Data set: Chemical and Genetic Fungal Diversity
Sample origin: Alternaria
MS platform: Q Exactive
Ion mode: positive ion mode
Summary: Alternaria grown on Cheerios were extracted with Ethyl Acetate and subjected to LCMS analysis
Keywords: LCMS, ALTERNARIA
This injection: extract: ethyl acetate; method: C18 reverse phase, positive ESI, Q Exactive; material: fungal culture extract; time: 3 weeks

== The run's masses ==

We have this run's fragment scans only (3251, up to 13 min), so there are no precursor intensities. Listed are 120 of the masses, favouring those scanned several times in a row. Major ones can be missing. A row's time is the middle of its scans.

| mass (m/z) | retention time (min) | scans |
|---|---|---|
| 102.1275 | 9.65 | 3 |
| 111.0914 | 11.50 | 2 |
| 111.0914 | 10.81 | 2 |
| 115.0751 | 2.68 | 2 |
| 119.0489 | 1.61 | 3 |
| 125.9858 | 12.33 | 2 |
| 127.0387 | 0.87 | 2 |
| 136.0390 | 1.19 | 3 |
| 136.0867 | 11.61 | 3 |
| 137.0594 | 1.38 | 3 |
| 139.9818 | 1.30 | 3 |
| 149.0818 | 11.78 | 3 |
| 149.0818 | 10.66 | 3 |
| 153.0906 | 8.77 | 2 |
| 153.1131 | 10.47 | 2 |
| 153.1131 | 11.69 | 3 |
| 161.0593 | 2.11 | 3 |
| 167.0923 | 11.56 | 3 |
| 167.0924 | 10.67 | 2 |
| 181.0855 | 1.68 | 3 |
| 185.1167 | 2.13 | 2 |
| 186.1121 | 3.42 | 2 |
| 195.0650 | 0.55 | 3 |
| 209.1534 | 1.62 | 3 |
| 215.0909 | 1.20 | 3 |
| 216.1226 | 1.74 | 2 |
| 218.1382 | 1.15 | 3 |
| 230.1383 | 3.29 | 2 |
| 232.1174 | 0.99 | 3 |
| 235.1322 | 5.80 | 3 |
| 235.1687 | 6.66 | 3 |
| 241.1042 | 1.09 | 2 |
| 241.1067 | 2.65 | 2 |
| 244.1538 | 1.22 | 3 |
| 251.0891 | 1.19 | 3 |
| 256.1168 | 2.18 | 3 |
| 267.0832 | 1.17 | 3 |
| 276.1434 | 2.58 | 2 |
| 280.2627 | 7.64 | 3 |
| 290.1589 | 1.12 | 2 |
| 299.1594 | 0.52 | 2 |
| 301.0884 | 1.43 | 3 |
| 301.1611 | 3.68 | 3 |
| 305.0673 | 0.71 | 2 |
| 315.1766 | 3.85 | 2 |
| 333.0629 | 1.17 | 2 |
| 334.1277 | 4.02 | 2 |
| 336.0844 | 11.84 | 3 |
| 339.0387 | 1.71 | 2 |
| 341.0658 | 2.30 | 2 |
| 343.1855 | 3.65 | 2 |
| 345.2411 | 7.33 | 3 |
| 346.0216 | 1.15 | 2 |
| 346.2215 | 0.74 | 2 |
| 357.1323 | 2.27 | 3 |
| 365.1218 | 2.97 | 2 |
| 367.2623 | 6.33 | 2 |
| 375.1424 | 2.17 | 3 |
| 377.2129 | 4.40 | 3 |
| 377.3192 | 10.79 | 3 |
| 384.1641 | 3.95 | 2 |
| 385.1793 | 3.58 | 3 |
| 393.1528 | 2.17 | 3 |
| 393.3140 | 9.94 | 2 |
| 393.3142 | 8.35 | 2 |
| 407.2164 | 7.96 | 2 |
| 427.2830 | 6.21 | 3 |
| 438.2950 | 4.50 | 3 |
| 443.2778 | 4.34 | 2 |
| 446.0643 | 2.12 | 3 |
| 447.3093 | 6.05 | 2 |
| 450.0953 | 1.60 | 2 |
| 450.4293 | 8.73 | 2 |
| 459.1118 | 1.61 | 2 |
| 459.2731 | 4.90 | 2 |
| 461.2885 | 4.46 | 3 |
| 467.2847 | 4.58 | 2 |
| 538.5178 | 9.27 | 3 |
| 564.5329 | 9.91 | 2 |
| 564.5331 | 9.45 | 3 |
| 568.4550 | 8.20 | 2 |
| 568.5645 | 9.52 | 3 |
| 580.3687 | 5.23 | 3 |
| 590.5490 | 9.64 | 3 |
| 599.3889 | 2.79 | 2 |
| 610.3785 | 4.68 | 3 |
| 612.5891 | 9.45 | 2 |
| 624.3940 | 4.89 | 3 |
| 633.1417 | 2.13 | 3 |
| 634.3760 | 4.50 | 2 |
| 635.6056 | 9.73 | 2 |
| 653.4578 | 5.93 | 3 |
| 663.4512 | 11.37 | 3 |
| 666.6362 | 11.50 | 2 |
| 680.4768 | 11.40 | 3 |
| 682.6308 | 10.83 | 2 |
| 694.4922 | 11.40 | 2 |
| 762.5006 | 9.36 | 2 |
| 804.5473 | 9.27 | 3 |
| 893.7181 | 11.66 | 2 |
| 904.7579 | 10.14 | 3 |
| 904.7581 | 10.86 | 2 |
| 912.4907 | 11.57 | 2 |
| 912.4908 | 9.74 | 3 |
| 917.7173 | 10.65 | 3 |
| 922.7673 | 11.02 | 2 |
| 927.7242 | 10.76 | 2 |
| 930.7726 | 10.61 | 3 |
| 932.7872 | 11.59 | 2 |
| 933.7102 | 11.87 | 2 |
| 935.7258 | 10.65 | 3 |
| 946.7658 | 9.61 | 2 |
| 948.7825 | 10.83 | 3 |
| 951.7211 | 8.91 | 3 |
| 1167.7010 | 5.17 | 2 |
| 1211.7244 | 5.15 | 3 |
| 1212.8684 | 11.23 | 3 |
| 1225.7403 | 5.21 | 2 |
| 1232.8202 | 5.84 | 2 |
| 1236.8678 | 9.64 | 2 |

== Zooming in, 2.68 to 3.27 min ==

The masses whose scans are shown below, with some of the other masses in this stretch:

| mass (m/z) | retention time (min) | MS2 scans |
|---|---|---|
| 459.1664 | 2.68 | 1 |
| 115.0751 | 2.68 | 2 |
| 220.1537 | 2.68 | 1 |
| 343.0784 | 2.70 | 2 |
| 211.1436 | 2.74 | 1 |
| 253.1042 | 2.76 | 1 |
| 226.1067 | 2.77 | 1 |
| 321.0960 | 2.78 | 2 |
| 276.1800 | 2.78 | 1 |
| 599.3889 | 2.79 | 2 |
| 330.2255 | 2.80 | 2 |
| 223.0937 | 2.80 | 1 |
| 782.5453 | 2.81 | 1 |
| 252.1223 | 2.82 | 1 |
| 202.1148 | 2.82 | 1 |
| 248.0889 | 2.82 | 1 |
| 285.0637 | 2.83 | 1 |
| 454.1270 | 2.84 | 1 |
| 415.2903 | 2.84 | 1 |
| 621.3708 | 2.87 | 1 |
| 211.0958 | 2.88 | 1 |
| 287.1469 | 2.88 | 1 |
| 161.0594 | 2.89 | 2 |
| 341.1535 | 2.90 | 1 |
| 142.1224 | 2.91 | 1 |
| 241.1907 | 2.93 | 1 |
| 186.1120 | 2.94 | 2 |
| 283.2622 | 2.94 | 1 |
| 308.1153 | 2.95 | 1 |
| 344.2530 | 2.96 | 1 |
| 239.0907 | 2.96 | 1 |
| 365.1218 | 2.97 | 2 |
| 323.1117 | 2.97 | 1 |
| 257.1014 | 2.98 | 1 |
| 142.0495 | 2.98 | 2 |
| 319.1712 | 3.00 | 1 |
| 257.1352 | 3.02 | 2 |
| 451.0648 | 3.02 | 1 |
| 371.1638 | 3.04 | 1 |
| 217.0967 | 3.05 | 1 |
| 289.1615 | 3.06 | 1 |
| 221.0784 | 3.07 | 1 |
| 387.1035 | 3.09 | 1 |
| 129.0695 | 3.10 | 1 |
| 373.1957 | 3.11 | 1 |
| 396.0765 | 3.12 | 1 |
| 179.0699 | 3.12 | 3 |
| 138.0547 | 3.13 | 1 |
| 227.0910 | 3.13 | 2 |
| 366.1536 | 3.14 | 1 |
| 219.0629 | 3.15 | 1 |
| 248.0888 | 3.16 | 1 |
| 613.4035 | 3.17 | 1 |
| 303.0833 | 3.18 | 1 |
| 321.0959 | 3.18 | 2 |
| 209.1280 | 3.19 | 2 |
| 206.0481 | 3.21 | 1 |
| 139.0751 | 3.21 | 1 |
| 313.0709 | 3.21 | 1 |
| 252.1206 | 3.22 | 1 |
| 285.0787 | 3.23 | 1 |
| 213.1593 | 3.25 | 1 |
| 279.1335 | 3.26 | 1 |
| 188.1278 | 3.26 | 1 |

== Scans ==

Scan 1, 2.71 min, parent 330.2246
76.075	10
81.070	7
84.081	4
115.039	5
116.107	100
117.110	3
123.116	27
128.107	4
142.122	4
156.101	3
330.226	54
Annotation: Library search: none. No formula scored well. Small ions: 123.116 C9H15+, 116.107 C6H14NO+, 81.070 C6H9+, 76.075 C3H10NO+.

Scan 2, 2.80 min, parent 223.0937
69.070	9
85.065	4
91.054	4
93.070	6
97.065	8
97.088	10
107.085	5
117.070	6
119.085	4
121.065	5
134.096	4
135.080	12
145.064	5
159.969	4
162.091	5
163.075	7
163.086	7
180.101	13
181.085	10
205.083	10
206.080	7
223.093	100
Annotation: Ion C10H16NaO4+, likely [M+Na]+ of C10H16O4; structure open. (p = 0.77).
Peaks:
69.070 C5H9+
85.065 C5H9O+
91.054 C7H7+
93.070 C7H9+
97.065 C6H9O+
107.085 C8H11+
117.070 C9H9+
119.085 C9H11+
121.065 C8H9O+
135.080 C9H11O+
145.064 C10H9O+
163.075 C10H11O2+
181.085 C10H13O3+
205.083 C10H14NaO3+
223.093 precursor

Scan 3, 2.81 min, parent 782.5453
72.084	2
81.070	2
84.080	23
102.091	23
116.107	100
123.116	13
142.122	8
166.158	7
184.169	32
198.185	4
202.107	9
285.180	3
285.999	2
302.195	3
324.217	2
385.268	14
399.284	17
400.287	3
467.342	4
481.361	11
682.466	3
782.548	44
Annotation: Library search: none. No formula scored well. Small ions: 166.158 C11H20N+, 142.122 C8H16NO+, 123.116 C9H15+, 116.107 C6H14NO+, 102.091 C5H12NO+, 84.080 C5H10N+.

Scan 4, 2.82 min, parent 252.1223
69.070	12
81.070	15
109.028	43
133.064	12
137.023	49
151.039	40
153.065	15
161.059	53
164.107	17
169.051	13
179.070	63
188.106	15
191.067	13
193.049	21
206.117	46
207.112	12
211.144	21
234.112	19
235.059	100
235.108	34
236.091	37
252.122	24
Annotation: Composition C13H18NO4+; not identified further. (p = 0.99).
Peaks:
69.070 C5H9+
81.070 C6H9+
109.028 C6H5O2+
133.064 C9H9O+
137.023 C7H5O3+
151.039 C8H7O3+
161.059 C10H9O2+
164.107 C10H14NO+
169.051 C11H7NO+•
179.070 C10H11O3+
188.106 C12H14NO+
193.049 C10H9O4+
206.117 C12H16NO2+
234.112 C13H16NO3+
236.091 C12H14NO4+
252.122 precursor

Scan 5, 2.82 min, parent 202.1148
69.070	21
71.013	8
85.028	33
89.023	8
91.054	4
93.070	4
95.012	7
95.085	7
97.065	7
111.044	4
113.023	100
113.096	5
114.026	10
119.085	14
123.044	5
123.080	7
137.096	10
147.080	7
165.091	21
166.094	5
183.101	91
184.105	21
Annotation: Ion C10H17O4+, likely [M+H]+ of C10H16O4; structure open. What was isolated is the M+1 isotope of that ion. (p = 0.87)

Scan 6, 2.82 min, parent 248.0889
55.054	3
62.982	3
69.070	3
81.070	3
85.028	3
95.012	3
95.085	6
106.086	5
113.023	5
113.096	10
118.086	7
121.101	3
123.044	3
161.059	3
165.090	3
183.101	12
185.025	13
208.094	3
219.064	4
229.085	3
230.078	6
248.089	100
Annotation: Ion C11H15NNaO4+, likely [M+Na]+ of C11H15NO4; structure open. A better scan would help confirm this. (p = 0.81).
Peaks:
55.054 C4H7+
69.070 C5H9+
81.070 C6H9+
85.028 C4H5O2+
95.012 C5H3O2+
95.085 C7H11+
106.086 C4H12NO2+
113.023 C5H5O3+
113.096 C7H13O+
118.086 C5H12NO2+
121.101 C9H13+
123.044 C7H7O2+
161.059 C10H9O2+
165.090 C10H13O2+
183.101 C10H15O3+
230.078 C11H13NNaO3+
248.089 precursor

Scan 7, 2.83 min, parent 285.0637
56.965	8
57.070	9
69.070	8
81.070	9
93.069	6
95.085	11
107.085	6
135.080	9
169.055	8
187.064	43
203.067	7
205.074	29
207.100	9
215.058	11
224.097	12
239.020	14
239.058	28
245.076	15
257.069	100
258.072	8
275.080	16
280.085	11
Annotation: Likely metal adduct ion. (p = 0.53)

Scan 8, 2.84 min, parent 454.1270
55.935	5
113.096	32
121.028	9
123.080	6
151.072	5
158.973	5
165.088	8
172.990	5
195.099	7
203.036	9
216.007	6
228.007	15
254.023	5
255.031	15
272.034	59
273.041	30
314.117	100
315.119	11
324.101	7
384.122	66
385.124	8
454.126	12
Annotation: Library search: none. No formula scored well. Small ions: 123.080 C8H11O+, 113.096 C7H13O+.

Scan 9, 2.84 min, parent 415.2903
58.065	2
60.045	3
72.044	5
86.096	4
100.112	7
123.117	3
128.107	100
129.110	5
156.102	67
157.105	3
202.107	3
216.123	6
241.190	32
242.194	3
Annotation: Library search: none. Ranked ion formulas (unconfirmed): C20H39N4O5+, score 0.57. Top candidate: [M+H]+ of C20H38N4O5. If C20H39N4O5+: assigned ions: 241.190 C13H25N2O2+, 216.123 C10H18NO4+, 156.102 C8H14NO2+, 128.107 C7H14NO+, 100.112 C6H14N+, 86.096 C5H12N+, 72.044 C3H6NO+.

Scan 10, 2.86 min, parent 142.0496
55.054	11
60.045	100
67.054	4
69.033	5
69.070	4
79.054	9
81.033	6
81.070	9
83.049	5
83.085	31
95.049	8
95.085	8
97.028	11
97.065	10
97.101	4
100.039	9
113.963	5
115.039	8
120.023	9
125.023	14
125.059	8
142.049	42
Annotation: Best ion formula, uncertain: C6H8NO3+. (p = 0.81).
Peaks:
55.054 C4H7+
60.045 C2H6NO+
67.054 C5H7+
69.033 C4H5O+
81.033 C5H5O+
83.049 C5H7O+
97.028 C5H5O2+
100.039 C4H6NO2+
115.039 C5H7O3+
125.023 C6H5O3+
142.049 precursor

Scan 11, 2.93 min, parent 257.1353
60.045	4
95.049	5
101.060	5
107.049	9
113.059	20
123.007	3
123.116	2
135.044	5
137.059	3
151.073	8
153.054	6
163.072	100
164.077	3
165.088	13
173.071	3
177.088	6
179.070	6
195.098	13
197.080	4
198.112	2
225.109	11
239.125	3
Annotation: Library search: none. Ranked ion formulas (unconfirmed): C11H22NaO5+, score 0.40. Precursor loses CH4O to 225.109.

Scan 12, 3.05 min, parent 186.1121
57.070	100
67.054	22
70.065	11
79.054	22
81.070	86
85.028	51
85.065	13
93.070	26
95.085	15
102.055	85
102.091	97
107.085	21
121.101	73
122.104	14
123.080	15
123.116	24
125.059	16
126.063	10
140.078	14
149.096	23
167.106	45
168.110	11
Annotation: Ion C9H16NO3+, likely [M+H]+ of C9H15NO3; structure open. (p = 0.82).
Peaks:
57.070 C4H9+
67.054 C5H7+
70.065 C4H8N+
79.054 C6H7+
81.070 C6H9+
85.028 C4H5O2+
85.065 C5H9O+
93.070 C7H9+
95.085 C7H11+
102.055 C4H8NO2+
102.091 C5H12NO+
107.085 C8H11+
123.080 C8H11O+
125.059 C7H9O2+
Candidates for C9H15NO3 [M+H]+, with the chance of each:
CC(=O)CC(=O)NC(=O)CC(C)C (in silico), p=0.07
2-methyl-N-(3-oxobutanoyl)butanamide, CCC(C)C(=O)NC(=O)CC(C)=O, p=0.06
N-(3-oxobutanoyl)pentanamide, CCCCC(=O)NC(=O)CC(C)=O, p=0.04
something else, p=0.83

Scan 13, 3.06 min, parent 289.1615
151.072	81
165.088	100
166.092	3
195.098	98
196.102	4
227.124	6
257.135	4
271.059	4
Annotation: Composition C10H21N6O4+; not identified further. (p = 0.95).
Peaks:
195.098 C7H11N6O+
227.124 C8H15N6O2+
257.135 C9H17N6O3+

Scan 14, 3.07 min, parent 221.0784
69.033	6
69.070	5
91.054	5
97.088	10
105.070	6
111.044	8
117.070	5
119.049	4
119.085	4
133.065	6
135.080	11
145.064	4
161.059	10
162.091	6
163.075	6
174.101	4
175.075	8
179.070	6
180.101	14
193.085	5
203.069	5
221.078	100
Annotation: Best ion formula, uncertain: C10H14NaO4+. A better scan would help confirm this. (p = 0.71).
Peaks:
69.033 C4H5O+
69.070 C5H9+
91.054 C7H7+
105.070 C8H9+
111.044 C6H7O2+
117.070 C9H9+
119.049 C8H7O+
119.085 C9H11+
133.065 C9H9O+
135.080 C9H11O+
145.064 C10H9O+
161.059 C10H9O2+
163.075 C10H11O2+
179.070 C10H11O3+
221.078 precursor

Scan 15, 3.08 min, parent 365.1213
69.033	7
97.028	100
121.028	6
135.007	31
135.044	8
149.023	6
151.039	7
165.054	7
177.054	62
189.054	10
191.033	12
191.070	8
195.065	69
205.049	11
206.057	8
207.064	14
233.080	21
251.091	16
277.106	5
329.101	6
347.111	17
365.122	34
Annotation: Ion C18H21O8+, likely [M+H]+ of C18H20O8; structure open. (p = 0.81).
Peaks:
69.033 C4H5O+
97.028 C5H5O2+
121.028 C7H5O2+
135.044 C8H7O2+
149.023 C8H5O3+
151.039 C8H7O3+
165.054 C9H9O3+
177.054 C10H9O3+
189.054 C11H9O3+
191.033 C10H7O4+
191.070 C11H11O3+
195.065 C10H11O4+
205.049 C11H9O4+
207.064 C11H11O4+
233.080 C13H13O4+
251.091 C13H15O5+
277.106 C15H17O5+
329.101 C18H17O6+
347.111 C18H19O7+
365.122 precursor

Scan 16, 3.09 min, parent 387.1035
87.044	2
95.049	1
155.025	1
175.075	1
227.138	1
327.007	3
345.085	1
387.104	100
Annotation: Best ion formula, uncertain: C18H20NaO8+. This ion alone may not settle the call.

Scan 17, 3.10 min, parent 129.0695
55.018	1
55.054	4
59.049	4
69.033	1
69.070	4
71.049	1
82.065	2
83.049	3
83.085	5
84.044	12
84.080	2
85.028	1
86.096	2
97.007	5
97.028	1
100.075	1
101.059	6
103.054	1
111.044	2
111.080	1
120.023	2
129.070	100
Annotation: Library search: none. No formula scored well. Small ions: 103.054 C8H7+, 55.054 C4H7+.

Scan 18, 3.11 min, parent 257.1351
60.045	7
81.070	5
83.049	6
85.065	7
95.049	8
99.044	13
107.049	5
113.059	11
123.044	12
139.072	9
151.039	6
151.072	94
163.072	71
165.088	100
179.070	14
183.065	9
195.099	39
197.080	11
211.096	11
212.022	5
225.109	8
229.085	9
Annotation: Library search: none. Ranked ion formulas (unconfirmed): C11H22NaO5+, score 0.11. Small ions: 85.065 C5H9O+, 81.070 C6H9+, 60.045 C2H6NO+.

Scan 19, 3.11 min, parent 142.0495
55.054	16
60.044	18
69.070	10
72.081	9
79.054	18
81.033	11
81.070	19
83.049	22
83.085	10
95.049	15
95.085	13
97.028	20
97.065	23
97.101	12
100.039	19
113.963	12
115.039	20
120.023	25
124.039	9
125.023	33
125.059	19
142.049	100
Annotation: Composition C6H8NO3+; not identified further. A better scan would help confirm this.

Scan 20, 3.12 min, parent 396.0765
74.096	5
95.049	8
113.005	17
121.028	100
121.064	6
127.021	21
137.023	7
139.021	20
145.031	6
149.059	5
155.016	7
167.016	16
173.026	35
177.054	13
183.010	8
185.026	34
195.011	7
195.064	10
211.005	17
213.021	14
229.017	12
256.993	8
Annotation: Likely calcium adduct ion: CaC16H22NO6S+. (p = 0.54)

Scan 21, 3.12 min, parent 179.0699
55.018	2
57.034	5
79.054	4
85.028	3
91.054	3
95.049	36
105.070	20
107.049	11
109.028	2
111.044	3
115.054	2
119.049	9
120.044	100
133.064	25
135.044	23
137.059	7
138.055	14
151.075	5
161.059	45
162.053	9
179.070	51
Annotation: Ion C10H11O3+, likely [M+H]+ of C10H10O3; structure open. (p = 0.84).
Peaks:
57.034 C3H5O+
79.054 C6H7+
95.049 C6H7O+
105.070 C8H9+
107.049 C7H7O+
119.049 C8H7O+
133.064 C9H9O+
135.044 C8H7O2+
137.059 C8H9O2+
151.075 C9H11O2+
161.059 C10H9O2+
179.070 precursor

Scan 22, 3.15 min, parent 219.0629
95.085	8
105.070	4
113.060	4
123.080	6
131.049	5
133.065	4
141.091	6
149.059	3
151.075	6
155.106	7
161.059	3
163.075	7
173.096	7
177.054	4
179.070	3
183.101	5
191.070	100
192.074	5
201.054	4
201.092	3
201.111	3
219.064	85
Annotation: Composition C10H12NaO4+; not identified further. This ion alone may not settle the call.

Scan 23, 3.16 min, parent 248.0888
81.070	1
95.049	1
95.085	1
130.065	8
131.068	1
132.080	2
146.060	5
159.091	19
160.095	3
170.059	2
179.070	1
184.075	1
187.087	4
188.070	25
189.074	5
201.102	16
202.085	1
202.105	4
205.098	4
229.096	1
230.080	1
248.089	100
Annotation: Best ion formula, uncertain: C11H15NNaO4+. A better scan would help confirm this.

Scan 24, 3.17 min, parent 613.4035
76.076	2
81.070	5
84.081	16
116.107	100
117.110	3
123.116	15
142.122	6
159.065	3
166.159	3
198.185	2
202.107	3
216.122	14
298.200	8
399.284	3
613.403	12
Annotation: Best ion formula, uncertain: C32H57N2O9+. (p = 0.78).
Peaks:
81.070 C6H9+
84.081 C5H10N+
116.107 C6H14NO+
123.116 C9H15+
142.122 C8H16NO+
216.122 C10H18NO4+
298.200 C16H28NO4+
613.403 precursor

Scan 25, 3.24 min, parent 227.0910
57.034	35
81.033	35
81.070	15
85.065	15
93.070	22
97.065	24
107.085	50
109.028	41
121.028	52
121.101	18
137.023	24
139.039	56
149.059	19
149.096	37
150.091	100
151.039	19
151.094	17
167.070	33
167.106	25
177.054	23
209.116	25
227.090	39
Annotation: Ion C11H15O5+, likely [M+H]+ of C11H14O5; structure open. (p = 0.79).
Peaks:
57.034 C3H5O+
81.033 C5H5O+
81.070 C6H9+
85.065 C5H9O+
93.070 C7H9+
97.065 C6H9O+
107.085 C8H11+
109.028 C6H5O2+
121.028 C7H5O2+
121.101 C9H13+
137.023 C7H5O3+
139.039 C7H7O3+
149.059 C9H9O2+
149.096 C10H13O+
151.039 C8H7O3+
167.070 C9H11O3+
177.054 C10H9O3+
227.090 precursor
Candidates for C11H14O5 [M+H]+, with the chance of each:
Sarracenin, COC(=O)C1=COC2OC3CC1C2C(C)O3, p=0.19
COC(=O)C1=COC2OC3OC(C)CC2C13, p=0.06
(2'-oxodelitpyrone A, CCC(=O)C(O)c1c(OC)cc(=O)oc1C, p=0.03
something else, p=0.72

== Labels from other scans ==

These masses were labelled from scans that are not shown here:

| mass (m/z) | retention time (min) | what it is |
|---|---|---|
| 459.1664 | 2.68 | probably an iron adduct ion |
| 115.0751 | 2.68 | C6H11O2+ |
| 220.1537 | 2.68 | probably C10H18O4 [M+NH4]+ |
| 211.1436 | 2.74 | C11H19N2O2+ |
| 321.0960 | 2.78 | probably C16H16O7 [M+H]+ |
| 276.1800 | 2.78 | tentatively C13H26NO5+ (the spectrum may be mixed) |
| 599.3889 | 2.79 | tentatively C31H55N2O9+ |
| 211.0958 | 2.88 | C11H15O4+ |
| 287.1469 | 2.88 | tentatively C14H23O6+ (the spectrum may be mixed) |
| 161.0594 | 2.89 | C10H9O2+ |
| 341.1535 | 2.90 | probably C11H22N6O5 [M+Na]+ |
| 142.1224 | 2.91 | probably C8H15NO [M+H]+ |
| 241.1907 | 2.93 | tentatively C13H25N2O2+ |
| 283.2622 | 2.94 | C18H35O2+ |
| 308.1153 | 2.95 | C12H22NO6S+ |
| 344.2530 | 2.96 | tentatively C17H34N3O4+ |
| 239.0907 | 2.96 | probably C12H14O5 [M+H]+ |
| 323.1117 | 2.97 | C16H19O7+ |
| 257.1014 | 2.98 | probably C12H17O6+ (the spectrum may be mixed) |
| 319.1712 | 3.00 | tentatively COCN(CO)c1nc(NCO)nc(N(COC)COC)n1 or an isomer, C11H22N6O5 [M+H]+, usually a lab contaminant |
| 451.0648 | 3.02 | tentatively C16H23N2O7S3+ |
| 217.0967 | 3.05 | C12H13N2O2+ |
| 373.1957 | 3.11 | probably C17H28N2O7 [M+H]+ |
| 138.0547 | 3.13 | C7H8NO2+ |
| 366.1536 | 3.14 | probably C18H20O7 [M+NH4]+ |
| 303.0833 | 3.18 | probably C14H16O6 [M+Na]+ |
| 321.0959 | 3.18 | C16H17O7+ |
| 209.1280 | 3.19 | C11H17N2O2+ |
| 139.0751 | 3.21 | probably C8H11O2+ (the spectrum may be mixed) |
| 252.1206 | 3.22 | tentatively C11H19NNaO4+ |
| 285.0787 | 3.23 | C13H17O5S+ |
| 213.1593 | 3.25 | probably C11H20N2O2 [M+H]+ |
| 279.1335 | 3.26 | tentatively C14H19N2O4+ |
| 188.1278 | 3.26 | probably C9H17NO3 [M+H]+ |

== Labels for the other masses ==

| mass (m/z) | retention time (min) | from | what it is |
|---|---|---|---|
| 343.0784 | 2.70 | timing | probably [M+Na]+ of the molecule that gives 321.0960 (C16H16O7) |
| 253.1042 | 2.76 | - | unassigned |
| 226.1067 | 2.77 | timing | probably [M+H]+ of the molecule that gives 248.0889 (C11H15NO4) |
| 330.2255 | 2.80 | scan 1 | unassigned |
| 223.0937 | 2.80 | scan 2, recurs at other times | probably C10H16O4 [M+Na]+ (perhaps background, or a peak's tail) |
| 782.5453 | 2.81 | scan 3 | unassigned |
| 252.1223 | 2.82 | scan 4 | C13H18NO4+ |
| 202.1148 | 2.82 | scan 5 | perhaps an isotope peak of C10H17O4+ |
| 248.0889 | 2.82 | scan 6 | probably C11H15NO4 [M+Na]+ |
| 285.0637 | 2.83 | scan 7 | probably a metal adduct ion |
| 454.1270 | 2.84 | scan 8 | unassigned |
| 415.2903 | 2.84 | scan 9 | unassigned |
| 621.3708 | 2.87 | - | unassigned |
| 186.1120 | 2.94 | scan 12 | probably C9H15NO3 [M+H]+ |
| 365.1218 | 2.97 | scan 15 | probably C18H20O8 [M+H]+ |
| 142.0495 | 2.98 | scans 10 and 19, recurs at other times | tentatively C6H8NO3+ (perhaps background, or a peak's tail) |
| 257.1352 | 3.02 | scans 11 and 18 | unassigned |
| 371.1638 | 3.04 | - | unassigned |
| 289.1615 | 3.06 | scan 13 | C10H21N6O4+ |
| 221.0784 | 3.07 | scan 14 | tentatively C10H14NaO4+ |
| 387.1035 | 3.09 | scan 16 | tentatively C18H20NaO8+ |
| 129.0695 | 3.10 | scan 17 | unassigned |
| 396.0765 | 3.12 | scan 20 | probably a calcium adduct ion |
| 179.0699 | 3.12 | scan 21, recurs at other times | probably C10H10O3 [M+H]+ (perhaps background, or a peak's tail) |
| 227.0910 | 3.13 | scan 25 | probably C11H14O5 [M+H]+ |
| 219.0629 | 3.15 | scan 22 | probably C10H12NaO4+ |
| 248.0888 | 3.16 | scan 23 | tentatively C11H15NNaO4+ |
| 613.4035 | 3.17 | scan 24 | tentatively C32H57N2O9+ |
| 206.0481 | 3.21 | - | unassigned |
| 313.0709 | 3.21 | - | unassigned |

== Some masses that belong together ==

- At 2.78 min, 2 masses probably come from one molecule, C16H16O7: 321.0960 [M+H]+ and 343.0784 [M+Na]+.
- At 2.82 min, 2 masses probably come from one molecule, C11H15NO4: 248.0889 [M+Na]+ and 226.1067 [M+H]+.